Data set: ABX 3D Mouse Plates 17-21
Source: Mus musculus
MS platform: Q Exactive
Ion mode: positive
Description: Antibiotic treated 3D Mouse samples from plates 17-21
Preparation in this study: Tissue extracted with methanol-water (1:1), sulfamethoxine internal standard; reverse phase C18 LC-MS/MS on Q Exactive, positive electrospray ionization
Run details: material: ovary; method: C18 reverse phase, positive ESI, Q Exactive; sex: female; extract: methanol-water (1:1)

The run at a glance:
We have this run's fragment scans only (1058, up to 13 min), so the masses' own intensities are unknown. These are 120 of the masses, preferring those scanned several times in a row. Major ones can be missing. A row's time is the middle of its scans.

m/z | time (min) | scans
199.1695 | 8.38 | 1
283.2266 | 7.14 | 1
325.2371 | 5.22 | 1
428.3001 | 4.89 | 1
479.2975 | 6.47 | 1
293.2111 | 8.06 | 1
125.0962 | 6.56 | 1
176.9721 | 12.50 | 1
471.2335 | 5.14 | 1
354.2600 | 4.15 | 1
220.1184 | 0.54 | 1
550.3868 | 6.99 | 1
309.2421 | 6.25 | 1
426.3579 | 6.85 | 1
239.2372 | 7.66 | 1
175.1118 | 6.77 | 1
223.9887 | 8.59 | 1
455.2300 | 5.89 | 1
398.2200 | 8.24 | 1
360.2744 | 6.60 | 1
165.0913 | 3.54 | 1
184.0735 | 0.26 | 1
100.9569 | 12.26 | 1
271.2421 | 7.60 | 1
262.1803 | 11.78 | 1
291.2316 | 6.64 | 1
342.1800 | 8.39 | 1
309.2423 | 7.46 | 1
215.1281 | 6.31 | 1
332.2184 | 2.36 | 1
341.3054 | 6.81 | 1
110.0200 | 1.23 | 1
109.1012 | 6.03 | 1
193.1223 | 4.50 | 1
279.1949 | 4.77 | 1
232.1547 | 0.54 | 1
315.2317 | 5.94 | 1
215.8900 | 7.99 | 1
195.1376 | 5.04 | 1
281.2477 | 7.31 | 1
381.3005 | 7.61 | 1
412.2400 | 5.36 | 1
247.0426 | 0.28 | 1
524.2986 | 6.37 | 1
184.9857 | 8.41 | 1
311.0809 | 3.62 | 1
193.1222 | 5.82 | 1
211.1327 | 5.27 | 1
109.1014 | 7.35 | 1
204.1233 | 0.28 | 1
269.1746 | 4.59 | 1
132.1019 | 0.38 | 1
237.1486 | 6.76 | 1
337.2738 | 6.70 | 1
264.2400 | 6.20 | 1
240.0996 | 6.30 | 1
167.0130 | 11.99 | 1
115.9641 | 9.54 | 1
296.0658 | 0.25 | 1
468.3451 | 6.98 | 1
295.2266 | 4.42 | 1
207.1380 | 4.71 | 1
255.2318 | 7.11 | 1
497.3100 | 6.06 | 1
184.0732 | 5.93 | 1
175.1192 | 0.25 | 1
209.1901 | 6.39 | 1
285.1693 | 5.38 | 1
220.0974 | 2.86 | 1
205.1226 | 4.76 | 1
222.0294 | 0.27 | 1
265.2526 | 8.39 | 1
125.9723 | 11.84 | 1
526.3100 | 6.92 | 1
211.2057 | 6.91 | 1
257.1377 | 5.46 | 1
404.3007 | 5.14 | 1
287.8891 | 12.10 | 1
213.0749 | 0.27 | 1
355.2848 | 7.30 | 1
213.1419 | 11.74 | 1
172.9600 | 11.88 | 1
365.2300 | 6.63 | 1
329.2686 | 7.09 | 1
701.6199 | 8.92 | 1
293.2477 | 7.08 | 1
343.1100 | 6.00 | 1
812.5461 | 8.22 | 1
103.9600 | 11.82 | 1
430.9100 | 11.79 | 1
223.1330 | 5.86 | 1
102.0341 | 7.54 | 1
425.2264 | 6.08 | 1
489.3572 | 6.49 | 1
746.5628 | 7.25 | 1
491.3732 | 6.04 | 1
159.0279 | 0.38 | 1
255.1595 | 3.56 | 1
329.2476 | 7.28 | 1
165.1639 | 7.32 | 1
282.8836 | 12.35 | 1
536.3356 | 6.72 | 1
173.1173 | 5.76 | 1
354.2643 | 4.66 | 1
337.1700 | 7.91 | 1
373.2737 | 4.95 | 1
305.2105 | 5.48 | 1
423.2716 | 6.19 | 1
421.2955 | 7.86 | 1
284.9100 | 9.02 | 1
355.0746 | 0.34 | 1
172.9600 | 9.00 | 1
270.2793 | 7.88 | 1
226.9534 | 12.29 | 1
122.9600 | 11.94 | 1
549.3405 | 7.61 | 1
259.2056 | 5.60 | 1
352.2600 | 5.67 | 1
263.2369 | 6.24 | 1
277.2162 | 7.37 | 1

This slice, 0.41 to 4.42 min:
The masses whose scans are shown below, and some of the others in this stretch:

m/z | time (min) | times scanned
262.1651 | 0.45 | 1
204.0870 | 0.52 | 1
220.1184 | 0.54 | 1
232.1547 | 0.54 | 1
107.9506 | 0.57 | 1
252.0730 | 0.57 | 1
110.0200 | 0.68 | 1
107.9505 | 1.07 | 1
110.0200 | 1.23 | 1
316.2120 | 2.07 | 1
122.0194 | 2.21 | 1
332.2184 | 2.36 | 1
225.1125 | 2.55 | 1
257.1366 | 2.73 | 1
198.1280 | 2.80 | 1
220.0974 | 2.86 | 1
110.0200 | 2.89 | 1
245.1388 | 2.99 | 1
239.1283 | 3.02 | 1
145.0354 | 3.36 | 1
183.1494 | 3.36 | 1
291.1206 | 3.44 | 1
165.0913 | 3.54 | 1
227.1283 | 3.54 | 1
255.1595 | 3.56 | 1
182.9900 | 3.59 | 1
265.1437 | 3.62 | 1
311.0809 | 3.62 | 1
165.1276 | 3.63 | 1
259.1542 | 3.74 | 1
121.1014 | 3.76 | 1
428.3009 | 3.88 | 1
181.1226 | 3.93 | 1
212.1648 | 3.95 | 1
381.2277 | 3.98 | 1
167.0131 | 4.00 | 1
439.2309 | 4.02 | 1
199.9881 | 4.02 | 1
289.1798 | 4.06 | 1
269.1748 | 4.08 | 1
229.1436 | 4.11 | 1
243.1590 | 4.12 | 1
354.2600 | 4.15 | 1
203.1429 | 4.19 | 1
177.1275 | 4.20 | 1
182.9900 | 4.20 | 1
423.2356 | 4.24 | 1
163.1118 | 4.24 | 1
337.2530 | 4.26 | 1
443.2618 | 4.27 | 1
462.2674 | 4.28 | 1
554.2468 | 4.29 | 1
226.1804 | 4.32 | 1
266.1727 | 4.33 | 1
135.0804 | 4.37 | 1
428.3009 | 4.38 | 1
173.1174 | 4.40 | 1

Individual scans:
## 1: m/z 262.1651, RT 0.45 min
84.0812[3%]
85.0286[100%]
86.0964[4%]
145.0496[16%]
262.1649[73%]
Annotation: Tentative composition C12H24NO5+.
Fragment ions:
262.1649 C12H24NO5+ (precursor)
145.0496 C6H9O4+ loss of C6H15NO
86.0964 C5H12N+ loss of C7H12O5
85.0286 C4H5O2+ loss of C8H19NO3

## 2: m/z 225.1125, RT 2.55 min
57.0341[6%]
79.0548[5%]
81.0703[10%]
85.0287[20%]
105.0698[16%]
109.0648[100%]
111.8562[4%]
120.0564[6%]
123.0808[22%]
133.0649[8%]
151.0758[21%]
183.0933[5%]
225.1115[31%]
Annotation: Ion formula C12H17O4+; adduct and structure open.
Fragment ions:
225.1115 C12H17O4+ (precursor)
151.0758 C9H11O2+ loss of C3H6O2
133.0649 C9H9O+ loss of C3H8O3
123.0808 C8H11O+ loss of C4H6O3
109.0648 C7H9O+ loss of C5H8O3
105.0698 C8H9+ loss of C4H8O4
85.0287 C4H5O2+ loss of C8H12O2
81.0703 C6H9+ loss of C6H8O4
79.0548 C6H7+ loss of C6H10O4
57.0341 C3H5O+ loss of C9H12O3

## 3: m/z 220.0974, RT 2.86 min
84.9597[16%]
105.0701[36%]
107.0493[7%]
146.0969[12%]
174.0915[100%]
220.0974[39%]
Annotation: Ion formula C12H14NO3+; adduct and structure open. A better scan would help confirm this.
Fragment ions:
220.0974 C12H14NO3+ (precursor)
174.0915 C11H12NO+ loss of CH2O2
146.0969 C10H12N+ loss of C2H2O3
107.0493 C7H7O+ loss of C5H7NO2
105.0701 C8H9+ loss of C4H5NO3

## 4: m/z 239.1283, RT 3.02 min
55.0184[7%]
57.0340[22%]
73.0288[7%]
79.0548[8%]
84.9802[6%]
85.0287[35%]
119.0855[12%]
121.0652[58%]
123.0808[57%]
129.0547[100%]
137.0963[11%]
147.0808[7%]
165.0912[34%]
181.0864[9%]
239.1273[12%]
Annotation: Ion formula C13H19O4+; adduct and structure open.
Fragment ions:
239.1273 C13H19O4+ (precursor)
181.0864 C10H13O3+ loss of C3H6O
165.0912 C10H13O2+ loss of C3H6O2
147.0808 C10H11O+ loss of C3H8O3
137.0963 C9H13O+ loss of C4H6O3
129.0547 C6H9O3+ loss of C7H10O
123.0808 C8H11O+ loss of C5H8O3
121.0652 C8H9O+ loss of C5H10O3
119.0855 C9H11+ loss of C4H8O4
85.0287 C4H5O2+ loss of C9H14O2
79.0548 C6H7+ loss of C7H12O4
73.0288 C3H5O2+ loss of C10H14O2
57.0340 C3H5O+ loss of C10H14O3
55.0184 C3H3O+ loss of C10H16O3

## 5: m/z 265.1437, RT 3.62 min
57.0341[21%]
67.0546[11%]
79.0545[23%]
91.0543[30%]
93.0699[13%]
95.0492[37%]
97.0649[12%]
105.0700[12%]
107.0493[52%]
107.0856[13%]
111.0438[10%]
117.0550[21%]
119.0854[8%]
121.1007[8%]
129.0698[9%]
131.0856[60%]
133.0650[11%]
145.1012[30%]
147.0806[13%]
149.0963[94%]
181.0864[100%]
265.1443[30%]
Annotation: Ion formula C15H21O4+; adduct and structure open.
Fragment ions:
265.1443 C15H21O4+ (precursor)
181.0864 C10H13O3+ loss of C5H8O
149.0963 C10H13O+ loss of C5H8O3
147.0806 C10H11O+ loss of C5H10O3
145.1012 C11H13+ loss of C4H8O4
133.0650 C9H9O+ loss of C6H12O3
131.0856 C10H11+ loss of C5H10O4
129.0698 C10H9+ loss of C5H12O4
121.1007 C9H13+ loss of C6H8O4
119.0854 C9H11+ loss of C6H10O4
117.0550 C5H9O3+ loss of C10H12O
111.0438 C6H7O2+ loss of C9H14O2
107.0856 C8H11+ loss of C7H10O4
107.0493 C7H7O+ loss of C8H14O3
105.0700 C8H9+ loss of C7H12O4
97.0649 C6H9O+ loss of C9H12O3
95.0492 C6H7O+ loss of C9H14O3
93.0699 C7H9+ loss of C8H12O4
91.0543 C7H7+ loss of C8H14O4
79.0545 C6H7+ loss of C9H14O4
67.0546 C5H7+ loss of C10H14O4
57.0341 C3H5O+

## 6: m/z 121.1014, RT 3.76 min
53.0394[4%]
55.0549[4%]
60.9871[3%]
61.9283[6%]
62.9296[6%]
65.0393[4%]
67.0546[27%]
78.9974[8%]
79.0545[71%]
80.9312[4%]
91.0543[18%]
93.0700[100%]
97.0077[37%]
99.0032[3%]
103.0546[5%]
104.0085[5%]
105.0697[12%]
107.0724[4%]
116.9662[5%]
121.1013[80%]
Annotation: Ion formula C9H13+; adduct and structure open.
Fragment ions:
121.1013 C9H13+ (precursor)
105.0697 C8H9+ loss of CH4
93.0700 C7H9+ loss of C2H4
91.0543 C7H7+ loss of C2H6
79.0545 C6H7+ loss of C3H6
67.0546 C5H7+ loss of C4H6

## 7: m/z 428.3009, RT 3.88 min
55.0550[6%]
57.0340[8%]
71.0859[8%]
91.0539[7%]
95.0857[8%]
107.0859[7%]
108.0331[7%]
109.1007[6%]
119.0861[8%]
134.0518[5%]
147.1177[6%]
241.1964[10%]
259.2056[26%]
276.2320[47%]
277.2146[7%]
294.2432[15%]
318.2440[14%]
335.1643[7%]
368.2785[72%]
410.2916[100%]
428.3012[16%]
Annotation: Ion formula C23H42NO6+; adduct and structure open.
Fragment ions:
428.3012 C23H42NO6+ (precursor)
410.2916 C23H40NO5+ loss of H2O
368.2785 C21H38NO4+ loss of C2H4O2
318.2440 C20H32NO2+
294.2432 C18H32NO2+ loss of C5H10O4
276.2320 C18H30NO+ loss of C5H12O5
147.1177 C11H15+
119.0861 C9H11+
109.1007 C8H13+
107.0859 C8H11+
95.0857 C7H11+
91.0539 C7H7+
71.0859 C5H11+
57.0340 C3H5O+
55.0550 C4H7+

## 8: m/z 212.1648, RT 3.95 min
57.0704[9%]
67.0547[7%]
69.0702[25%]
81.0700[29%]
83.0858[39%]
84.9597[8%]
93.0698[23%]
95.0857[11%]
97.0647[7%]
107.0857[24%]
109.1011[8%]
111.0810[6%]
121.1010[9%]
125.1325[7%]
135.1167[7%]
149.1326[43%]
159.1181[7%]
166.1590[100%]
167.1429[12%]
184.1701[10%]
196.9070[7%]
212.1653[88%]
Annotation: Ion formula C12H22NO2+; adduct and structure open.
Fragment ions:
212.1653 C12H22NO2+ (precursor)
184.1701 C11H22NO+ loss of CO
167.1429 C11H19O+ loss of CH3NO
166.1590 C11H20N+ loss of CH2O2
149.1326 C11H17+ loss of CH5NO2
135.1167 C10H15+ loss of C2H7NO2
125.1325 C9H17+ loss of C3H5NO2
121.1010 C9H13+ loss of C3H9NO2
111.0810 C7H11O+ loss of C5H11NO
109.1011 C8H13+ loss of C4H9NO2
107.0857 C8H11+ loss of C4H11NO2
97.0647 C6H9O+ loss of C6H13NO
95.0857 C7H11+ loss of C5H11NO2
93.0698 C7H9+ loss of C5H13NO2
83.0858 C6H11+ loss of C6H11NO2
81.0700 C6H9+ loss of C6H13NO2
69.0702 C5H9+ loss of C7H13NO2
67.0547 C5H7+ loss of C7H15NO2
57.0704 C4H9+ loss of C8H13NO2

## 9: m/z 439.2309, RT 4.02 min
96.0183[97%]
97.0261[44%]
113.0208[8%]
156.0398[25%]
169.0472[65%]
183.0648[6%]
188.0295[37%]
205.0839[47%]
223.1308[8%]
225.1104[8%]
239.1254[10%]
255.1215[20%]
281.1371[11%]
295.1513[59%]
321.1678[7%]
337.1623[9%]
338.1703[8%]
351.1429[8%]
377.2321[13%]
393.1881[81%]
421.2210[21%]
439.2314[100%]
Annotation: Ion C21H36NaO8+, likely [M+Na]+ of C21H36O8; structure open.
Fragment ions:
439.2314 C21H36NaO8+ (precursor)
421.2210 C21H34NaO7+ loss of H2O
393.1881 C19H30NaO7+ loss of C2H6O
351.1429 C16H24NaO7+ loss of C5H12O
337.1623 C16H26NaO6+ loss of C5H10O2
321.1678 C16H26NaO5+ loss of C5H10O3
295.1513 C14H24NaO5+ loss of C7H12O3
239.1254 C11H20NaO4+
225.1104 C10H18NaO4+
223.1308 C11H20NaO3+
205.0839 C10H14NaO3+
183.0648 C9H11O4+
169.0472 C6H10NaO4+
113.0208 C3H6NaO3+
97.0261 C3H6NaO2+

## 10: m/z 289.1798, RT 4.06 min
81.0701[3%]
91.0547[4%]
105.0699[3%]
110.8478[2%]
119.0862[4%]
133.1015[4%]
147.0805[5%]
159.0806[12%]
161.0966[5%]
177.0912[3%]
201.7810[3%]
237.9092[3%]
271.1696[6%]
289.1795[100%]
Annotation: Ion formula C18H25O3+; adduct and structure open.
Fragment ions:
289.1795 C18H25O3+ (precursor)
271.1696 C18H23O2+ loss of H2O
177.0912 C11H13O2+ loss of C7H12O
161.0966 C11H13O+ loss of C7H12O2
159.0806 C11H11O+ loss of C7H14O2
147.0805 C10H11O+ loss of C8H14O2
133.1015 C10H13+ loss of C8H12O3
119.0862 C9H11+ loss of C9H14O3
105.0699 C8H9+ loss of C10H16O3
91.0547 C7H7+ loss of C11H18O3
81.0701 C6H9+

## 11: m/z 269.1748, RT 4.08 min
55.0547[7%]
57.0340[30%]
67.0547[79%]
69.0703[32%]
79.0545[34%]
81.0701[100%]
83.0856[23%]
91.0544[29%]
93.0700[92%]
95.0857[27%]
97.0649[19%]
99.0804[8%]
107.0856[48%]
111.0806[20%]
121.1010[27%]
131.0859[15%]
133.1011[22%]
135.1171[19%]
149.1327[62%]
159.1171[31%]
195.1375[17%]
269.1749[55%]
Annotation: Ion formula C15H25O4+; adduct and structure open.
Fragment ions:
269.1749 C15H25O4+ (precursor)
195.1375 C12H19O2+ loss of C3H6O2
159.1171 C12H15+
149.1327 C11H17+ loss of C4H8O4
135.1171 C10H15+ loss of C5H10O4
133.1011 C10H13+ loss of C5H12O4
131.0859 C10H11+
121.1010 C9H13+ loss of C6H12O4
111.0806 C7H11O+ loss of C8H14O3
107.0856 C8H11+ loss of C7H14O4
99.0804 C6H11O+ loss of C9H14O3
97.0649 C6H9O+ loss of C9H16O3
95.0857 C7H11+ loss of C8H14O4
93.0700 C7H9+ loss of C8H16O4
91.0544 C7H7+ loss of C8H18O4
83.0856 C6H11+ loss of C9H14O4
81.0701 C6H9+ loss of C9H16O4
79.0545 C6H7+ loss of C9H18O4
69.0703 C5H9+
67.0547 C5H7+
57.0340 C3H5O+
55.0547 C4H7+

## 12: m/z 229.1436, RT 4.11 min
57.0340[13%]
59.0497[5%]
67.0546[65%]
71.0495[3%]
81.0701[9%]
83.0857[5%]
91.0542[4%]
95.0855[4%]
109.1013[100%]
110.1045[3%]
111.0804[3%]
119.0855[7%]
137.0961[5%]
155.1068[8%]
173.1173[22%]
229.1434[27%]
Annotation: Ion C12H21O4+, likely [M+H]+ of C12H20O4; structure open.
Fragment ions:
229.1434 C12H21O4+ (precursor)
173.1173 C9H17O3+ loss of C3H4O
155.1068 C9H15O2+ loss of C3H6O2
137.0961 C9H13O+ loss of C3H8O3
119.0855 C9H11+
109.1013 C8H13+ loss of C4H8O4
95.0855 C7H11+ loss of C5H10O4
83.0857 C6H11+ loss of C6H10O4
81.0701 C6H9+ loss of C6H12O4
67.0546 C5H7+ loss of C7H14O4
59.0497 C3H7O+ loss of C9H14O3
57.0340 C3H5O+ loss of C9H16O3

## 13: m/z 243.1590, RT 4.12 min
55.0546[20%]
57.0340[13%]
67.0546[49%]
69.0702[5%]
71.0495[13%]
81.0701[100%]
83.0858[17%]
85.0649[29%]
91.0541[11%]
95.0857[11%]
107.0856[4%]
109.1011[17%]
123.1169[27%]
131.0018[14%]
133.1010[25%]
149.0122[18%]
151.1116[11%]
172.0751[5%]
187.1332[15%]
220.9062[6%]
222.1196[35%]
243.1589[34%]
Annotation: Ion formula C13H23O4+; adduct and structure open.
Chance of each structure for C13H22O4 [M+H]+:
O=C(CCCCCCCC1CO1)OCC1CO1 (in silico) 8%
none of these 92%
Fragment ions:
243.1589 C13H23O4+ (precursor)
187.1332 C10H19O3+ loss of C3H4O
151.1116 C10H15O+ loss of C3H8O3
133.1010 C10H13+
123.1169 C9H15+ loss of C4H8O4
109.1011 C8H13+ loss of C5H10O4
107.0856 C8H11+ loss of C5H12O4
95.0857 C7H11+ loss of C6H12O4
91.0541 C7H7+
85.0649 C5H9O+ loss of C8H14O3
83.0858 C6H11+ loss of C7H12O4
81.0701 C6H9+ loss of C7H14O4
71.0495 C4H7O+ loss of C9H16O3
69.0702 C5H9+ loss of C8H14O4
67.0546 C5H7+ loss of C8H16O4
57.0340 C3H5O+ loss of C10H18O3
55.0546 C4H7+ loss of C9H16O4

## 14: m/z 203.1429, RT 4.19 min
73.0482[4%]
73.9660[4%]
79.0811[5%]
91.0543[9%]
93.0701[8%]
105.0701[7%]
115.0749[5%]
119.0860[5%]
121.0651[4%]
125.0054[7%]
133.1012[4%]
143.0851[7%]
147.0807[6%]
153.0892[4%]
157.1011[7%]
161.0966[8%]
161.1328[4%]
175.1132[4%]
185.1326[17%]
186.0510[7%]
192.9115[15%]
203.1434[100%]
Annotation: Ion formula C14H19O+; adduct and structure open.
Fragment ions:
203.1434 C14H19O+ (precursor)
185.1326 C14H17+ loss of H2O
161.1328 C12H17+ loss of C2H2O
161.0966 C11H13O+ loss of C3H6
157.1011 C12H13+ loss of C2H6O
147.0807 C10H11O+ loss of C4H8
143.0851 C11H11+ loss of C3H8O
133.1012 C10H13+ loss of C4H6O
121.0651 C8H9O+ loss of C6H10
119.0860 C9H11+ loss of C5H8O
105.0701 C8H9+ loss of C6H10O
93.0701 C7H9+ loss of C7H10O
91.0543 C7H7+ loss of C7H12O

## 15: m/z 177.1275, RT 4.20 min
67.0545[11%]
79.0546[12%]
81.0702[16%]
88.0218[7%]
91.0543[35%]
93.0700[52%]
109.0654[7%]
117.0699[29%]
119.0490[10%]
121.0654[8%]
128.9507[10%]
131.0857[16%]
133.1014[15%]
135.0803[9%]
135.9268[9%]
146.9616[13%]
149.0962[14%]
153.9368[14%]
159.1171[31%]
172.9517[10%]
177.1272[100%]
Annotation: Ion formula C12H17O+; adduct and structure open.
Fragment ions:
177.1272 C12H17O+ (precursor)
159.1171 C12H15+ loss of H2O
149.0962 C10H13O+ loss of C2H4
135.0803 C9H11O+ loss of C3H6
133.1014 C10H13+ loss of C2H4O
131.0857 C10H11+ loss of C2H6O
121.0654 C8H9O+ loss of C4H8
119.0490 C8H7O+ loss of C4H10
117.0699 C9H9+ loss of C3H8O
109.0654 C7H9O+ loss of C5H8
93.0700 C7H9+ loss of C5H8O
91.0543 C7H7+ loss of C5H10O
81.0702 C6H9+ loss of C6H8O
79.0546 C6H7+ loss of C6H10O
67.0545 C5H7+ loss of C7H10O

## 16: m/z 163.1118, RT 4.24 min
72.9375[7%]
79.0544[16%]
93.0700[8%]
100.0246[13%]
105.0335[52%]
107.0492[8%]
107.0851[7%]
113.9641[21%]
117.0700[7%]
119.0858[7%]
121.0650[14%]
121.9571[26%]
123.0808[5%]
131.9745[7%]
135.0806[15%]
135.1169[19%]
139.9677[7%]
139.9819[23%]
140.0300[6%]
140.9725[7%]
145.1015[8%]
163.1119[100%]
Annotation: Ion formula C11H15O+; adduct and structure open.
Fragment ions:
163.1119 C11H15O+ (precursor)
145.1015 C11H13+ loss of H2O
135.1169 C10H15+ loss of CO
135.0806 C9H11O+ loss of C2H4
123.0808 C8H11O+ loss of C3H4
121.0650 C8H9O+ loss of C3H6
119.0858 C9H11+ loss of C2H4O
117.0700 C9H9+ loss of C2H6O
107.0851 C8H11+ loss of C3H4O
107.0492 C7H7O+ loss of C4H8
105.0335 C7H5O+ loss of C4H10
93.0700 C7H9+ loss of C4H6O
79.0544 C6H7+ loss of C5H8O

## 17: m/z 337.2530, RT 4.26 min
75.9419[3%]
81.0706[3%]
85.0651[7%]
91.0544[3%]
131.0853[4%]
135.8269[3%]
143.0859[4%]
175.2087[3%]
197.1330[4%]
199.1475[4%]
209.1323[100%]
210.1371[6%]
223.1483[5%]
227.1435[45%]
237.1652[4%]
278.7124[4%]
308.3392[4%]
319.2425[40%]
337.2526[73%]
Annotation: Tentative composition C24H33O+.
Fragment ions:
337.2526 C24H33O+ (precursor)
319.2425 C24H31+ loss of H2O
227.1435 C16H19O+ loss of C8H14
223.1483 C17H19+ loss of C7H14O
209.1323 C16H17+ loss of C8H16O
85.0651 C5H9O+

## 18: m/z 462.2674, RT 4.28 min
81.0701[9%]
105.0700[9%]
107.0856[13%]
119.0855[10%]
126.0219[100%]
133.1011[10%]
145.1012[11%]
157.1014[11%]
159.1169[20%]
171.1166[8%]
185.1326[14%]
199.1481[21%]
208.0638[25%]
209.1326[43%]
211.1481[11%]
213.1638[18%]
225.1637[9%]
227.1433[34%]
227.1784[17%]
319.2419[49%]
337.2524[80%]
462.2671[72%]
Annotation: Tentative composition C26H40NO4S+.
Fragment ions:
462.2671 C26H40NO4S+ (precursor)
337.2524 C24H33O+ loss of C2H7NO3S
319.2419 C24H31+
227.1433 C16H19O+
225.1637 C17H21+
213.1638 C16H21+
211.1481 C16H19+
209.1326 C16H17+
208.0638 C7H14NO4S+
199.1481 C15H19+
185.1326 C14H17+
171.1166 C13H15+
159.1169 C12H15+
157.1014 C12H13+
145.1012 C11H13+
133.1011 C10H13+
126.0219 C2H8NO3S+
119.0855 C9H11+
107.0856 C8H11+
105.0700 C8H9+
81.0701 C6H9+

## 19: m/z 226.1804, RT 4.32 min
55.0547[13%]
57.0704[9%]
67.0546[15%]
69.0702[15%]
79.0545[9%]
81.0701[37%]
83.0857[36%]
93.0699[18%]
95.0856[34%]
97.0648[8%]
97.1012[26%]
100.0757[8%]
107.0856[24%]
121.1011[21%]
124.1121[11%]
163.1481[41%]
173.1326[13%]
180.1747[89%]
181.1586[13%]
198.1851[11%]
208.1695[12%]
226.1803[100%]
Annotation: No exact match. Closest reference: FA 13:1;O2 ([M+H-H2O]+ 227.1642), shifted by -0.9840 (+HN -O). Ion formula C13H24NO2+. Reads as O replaced by NH (such as acid to amide). The formula is firmer than the structure.
Fragment ions:
226.1803 C13H24NO2+ (precursor)
181.1586 C12H21O+ loss of CH3NO
180.1747 C12H22N+ loss of CH2O2
163.1481 C12H19+ loss of CH5NO2
124.1121 C8H14N+ loss of C5H10O2
121.1011 C9H13+ loss of C4H11NO2
107.0856 C8H11+ loss of C5H13NO2
100.0757 C5H10NO+ loss of C8H14O
97.1012 C7H13+ loss of C6H11NO2
97.0648 C6H9O+ loss of C7H15NO
95.0856 C7H11+ loss of C6H13NO2
93.0699 C7H9+ loss of C6H15NO2
83.0857 C6H11+ loss of C7H13NO2
81.0701 C6H9+ loss of C7H15NO2
79.0545 C6H7+ loss of C7H17NO2
69.0702 C5H9+ loss of C8H15NO2
67.0546 C5H7+ loss of C8H17NO2
57.0704 C4H9+ loss of C9H15NO2
55.0547 C4H7+ loss of C9H17NO2

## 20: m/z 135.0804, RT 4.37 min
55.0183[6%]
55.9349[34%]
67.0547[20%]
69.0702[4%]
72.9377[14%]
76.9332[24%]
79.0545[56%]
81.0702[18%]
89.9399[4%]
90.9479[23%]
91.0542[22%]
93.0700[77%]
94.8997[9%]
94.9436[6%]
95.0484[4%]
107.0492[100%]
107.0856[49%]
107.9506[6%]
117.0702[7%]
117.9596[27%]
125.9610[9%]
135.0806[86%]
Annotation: Ion formula C9H11O+; adduct and structure open.
Chance of each structure for C9H12O2 [M+H-H2O]+:
3a-hydroxy-5,6,7,7a-tetrahydro-4H-inden-1-one, O=C1C=CC2(O)CCCCC12 5%
7-hydroxy-3a,4,5,6,7,7a-hexahydroinden-1-one, O=C1C=CC2CCCC(O)C12 3%
3-(cyclohexen-1-yl)prop-2-enoic acid, O=C(O)C=CC1=CCCCC1 3%
none of these 89%
Fragment ions:
135.0806 C9H11O+ (precursor)
117.0702 C9H9+ loss of H2O
107.0856 C8H11+ loss of CO
107.0492 C7H7O+ loss of C2H4
95.0484 C6H7O+ loss of C3H4
93.0700 C7H9+ loss of C2H2O
91.0542 C7H7+ loss of C2H4O
81.0702 C6H9+ loss of C3H2O
79.0545 C6H7+ loss of C3H4O
67.0547 C5H7+ loss of C4H4O
55.0183 C3H3O+ loss of C6H8

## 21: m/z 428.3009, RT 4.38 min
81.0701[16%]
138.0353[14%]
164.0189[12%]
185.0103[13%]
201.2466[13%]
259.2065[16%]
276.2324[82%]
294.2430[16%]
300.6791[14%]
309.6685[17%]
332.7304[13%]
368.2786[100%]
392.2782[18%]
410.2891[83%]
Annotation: Ion formula C23H42NO6+; adduct and structure open.
Fragment ions:
410.2891 C23H40NO5+ loss of H2O
368.2786 C21H38NO4+ loss of C2H4O2
294.2430 C18H32NO2+ loss of C5H10O4
276.2324 C18H30NO+ loss of C5H12O5
164.0189 C4H6NO6+
81.0701 C6H9+

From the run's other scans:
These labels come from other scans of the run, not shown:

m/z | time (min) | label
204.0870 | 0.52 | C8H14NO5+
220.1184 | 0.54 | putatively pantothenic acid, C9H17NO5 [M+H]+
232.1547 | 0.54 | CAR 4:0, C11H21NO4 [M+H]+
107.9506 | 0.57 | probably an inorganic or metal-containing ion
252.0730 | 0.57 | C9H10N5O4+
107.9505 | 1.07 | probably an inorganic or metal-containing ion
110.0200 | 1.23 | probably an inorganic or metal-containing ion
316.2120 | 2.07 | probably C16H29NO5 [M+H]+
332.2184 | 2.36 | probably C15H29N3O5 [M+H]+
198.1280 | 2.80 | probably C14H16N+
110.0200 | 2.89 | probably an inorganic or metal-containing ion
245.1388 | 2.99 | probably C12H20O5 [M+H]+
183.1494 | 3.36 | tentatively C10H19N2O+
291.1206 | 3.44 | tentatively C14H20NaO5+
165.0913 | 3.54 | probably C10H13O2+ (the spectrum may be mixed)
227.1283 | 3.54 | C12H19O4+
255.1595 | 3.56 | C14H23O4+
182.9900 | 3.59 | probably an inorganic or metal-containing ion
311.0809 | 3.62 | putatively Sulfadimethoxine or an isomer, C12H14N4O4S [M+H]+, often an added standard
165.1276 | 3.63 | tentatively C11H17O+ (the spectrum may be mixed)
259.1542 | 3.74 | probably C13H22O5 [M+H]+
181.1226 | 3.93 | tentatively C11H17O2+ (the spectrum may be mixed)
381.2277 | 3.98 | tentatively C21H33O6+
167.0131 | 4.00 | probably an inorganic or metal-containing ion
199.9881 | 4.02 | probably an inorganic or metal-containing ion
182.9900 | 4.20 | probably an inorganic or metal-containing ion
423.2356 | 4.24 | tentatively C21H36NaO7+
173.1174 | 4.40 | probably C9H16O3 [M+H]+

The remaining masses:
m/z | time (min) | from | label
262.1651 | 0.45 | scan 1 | tentatively C12H24NO5+
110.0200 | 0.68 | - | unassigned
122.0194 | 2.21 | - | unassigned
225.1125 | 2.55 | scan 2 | C12H17O4+
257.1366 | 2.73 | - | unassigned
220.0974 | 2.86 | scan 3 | probably C12H14NO3+
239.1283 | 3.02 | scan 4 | C13H19O4+
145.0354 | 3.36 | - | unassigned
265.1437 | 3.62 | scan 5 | C15H21O4+
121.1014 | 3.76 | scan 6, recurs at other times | C9H13+ (perhaps background, or a peak's tail)
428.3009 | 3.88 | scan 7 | C23H42NO6+
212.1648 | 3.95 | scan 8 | C12H22NO2+
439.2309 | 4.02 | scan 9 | probably C21H36O8 [M+Na]+
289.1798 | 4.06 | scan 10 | C18H25O3+
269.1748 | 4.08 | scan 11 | C15H25O4+
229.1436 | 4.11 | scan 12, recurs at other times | probably C12H20O4 [M+H]+ (perhaps background, or a peak's tail)
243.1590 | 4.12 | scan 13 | C13H23O4+
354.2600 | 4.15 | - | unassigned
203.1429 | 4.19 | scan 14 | C14H19O+
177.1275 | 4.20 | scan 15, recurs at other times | C12H17O+ (perhaps background, or a peak's tail)
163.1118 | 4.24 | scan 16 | C11H15O+
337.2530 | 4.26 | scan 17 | tentatively C24H33O+
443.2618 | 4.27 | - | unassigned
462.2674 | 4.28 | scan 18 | tentatively C26H40NO4S+
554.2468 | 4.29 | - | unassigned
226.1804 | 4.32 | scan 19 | C13H24NO2+
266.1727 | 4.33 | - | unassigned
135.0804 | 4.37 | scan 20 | C9H11O+
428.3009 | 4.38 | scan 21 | C23H42NO6+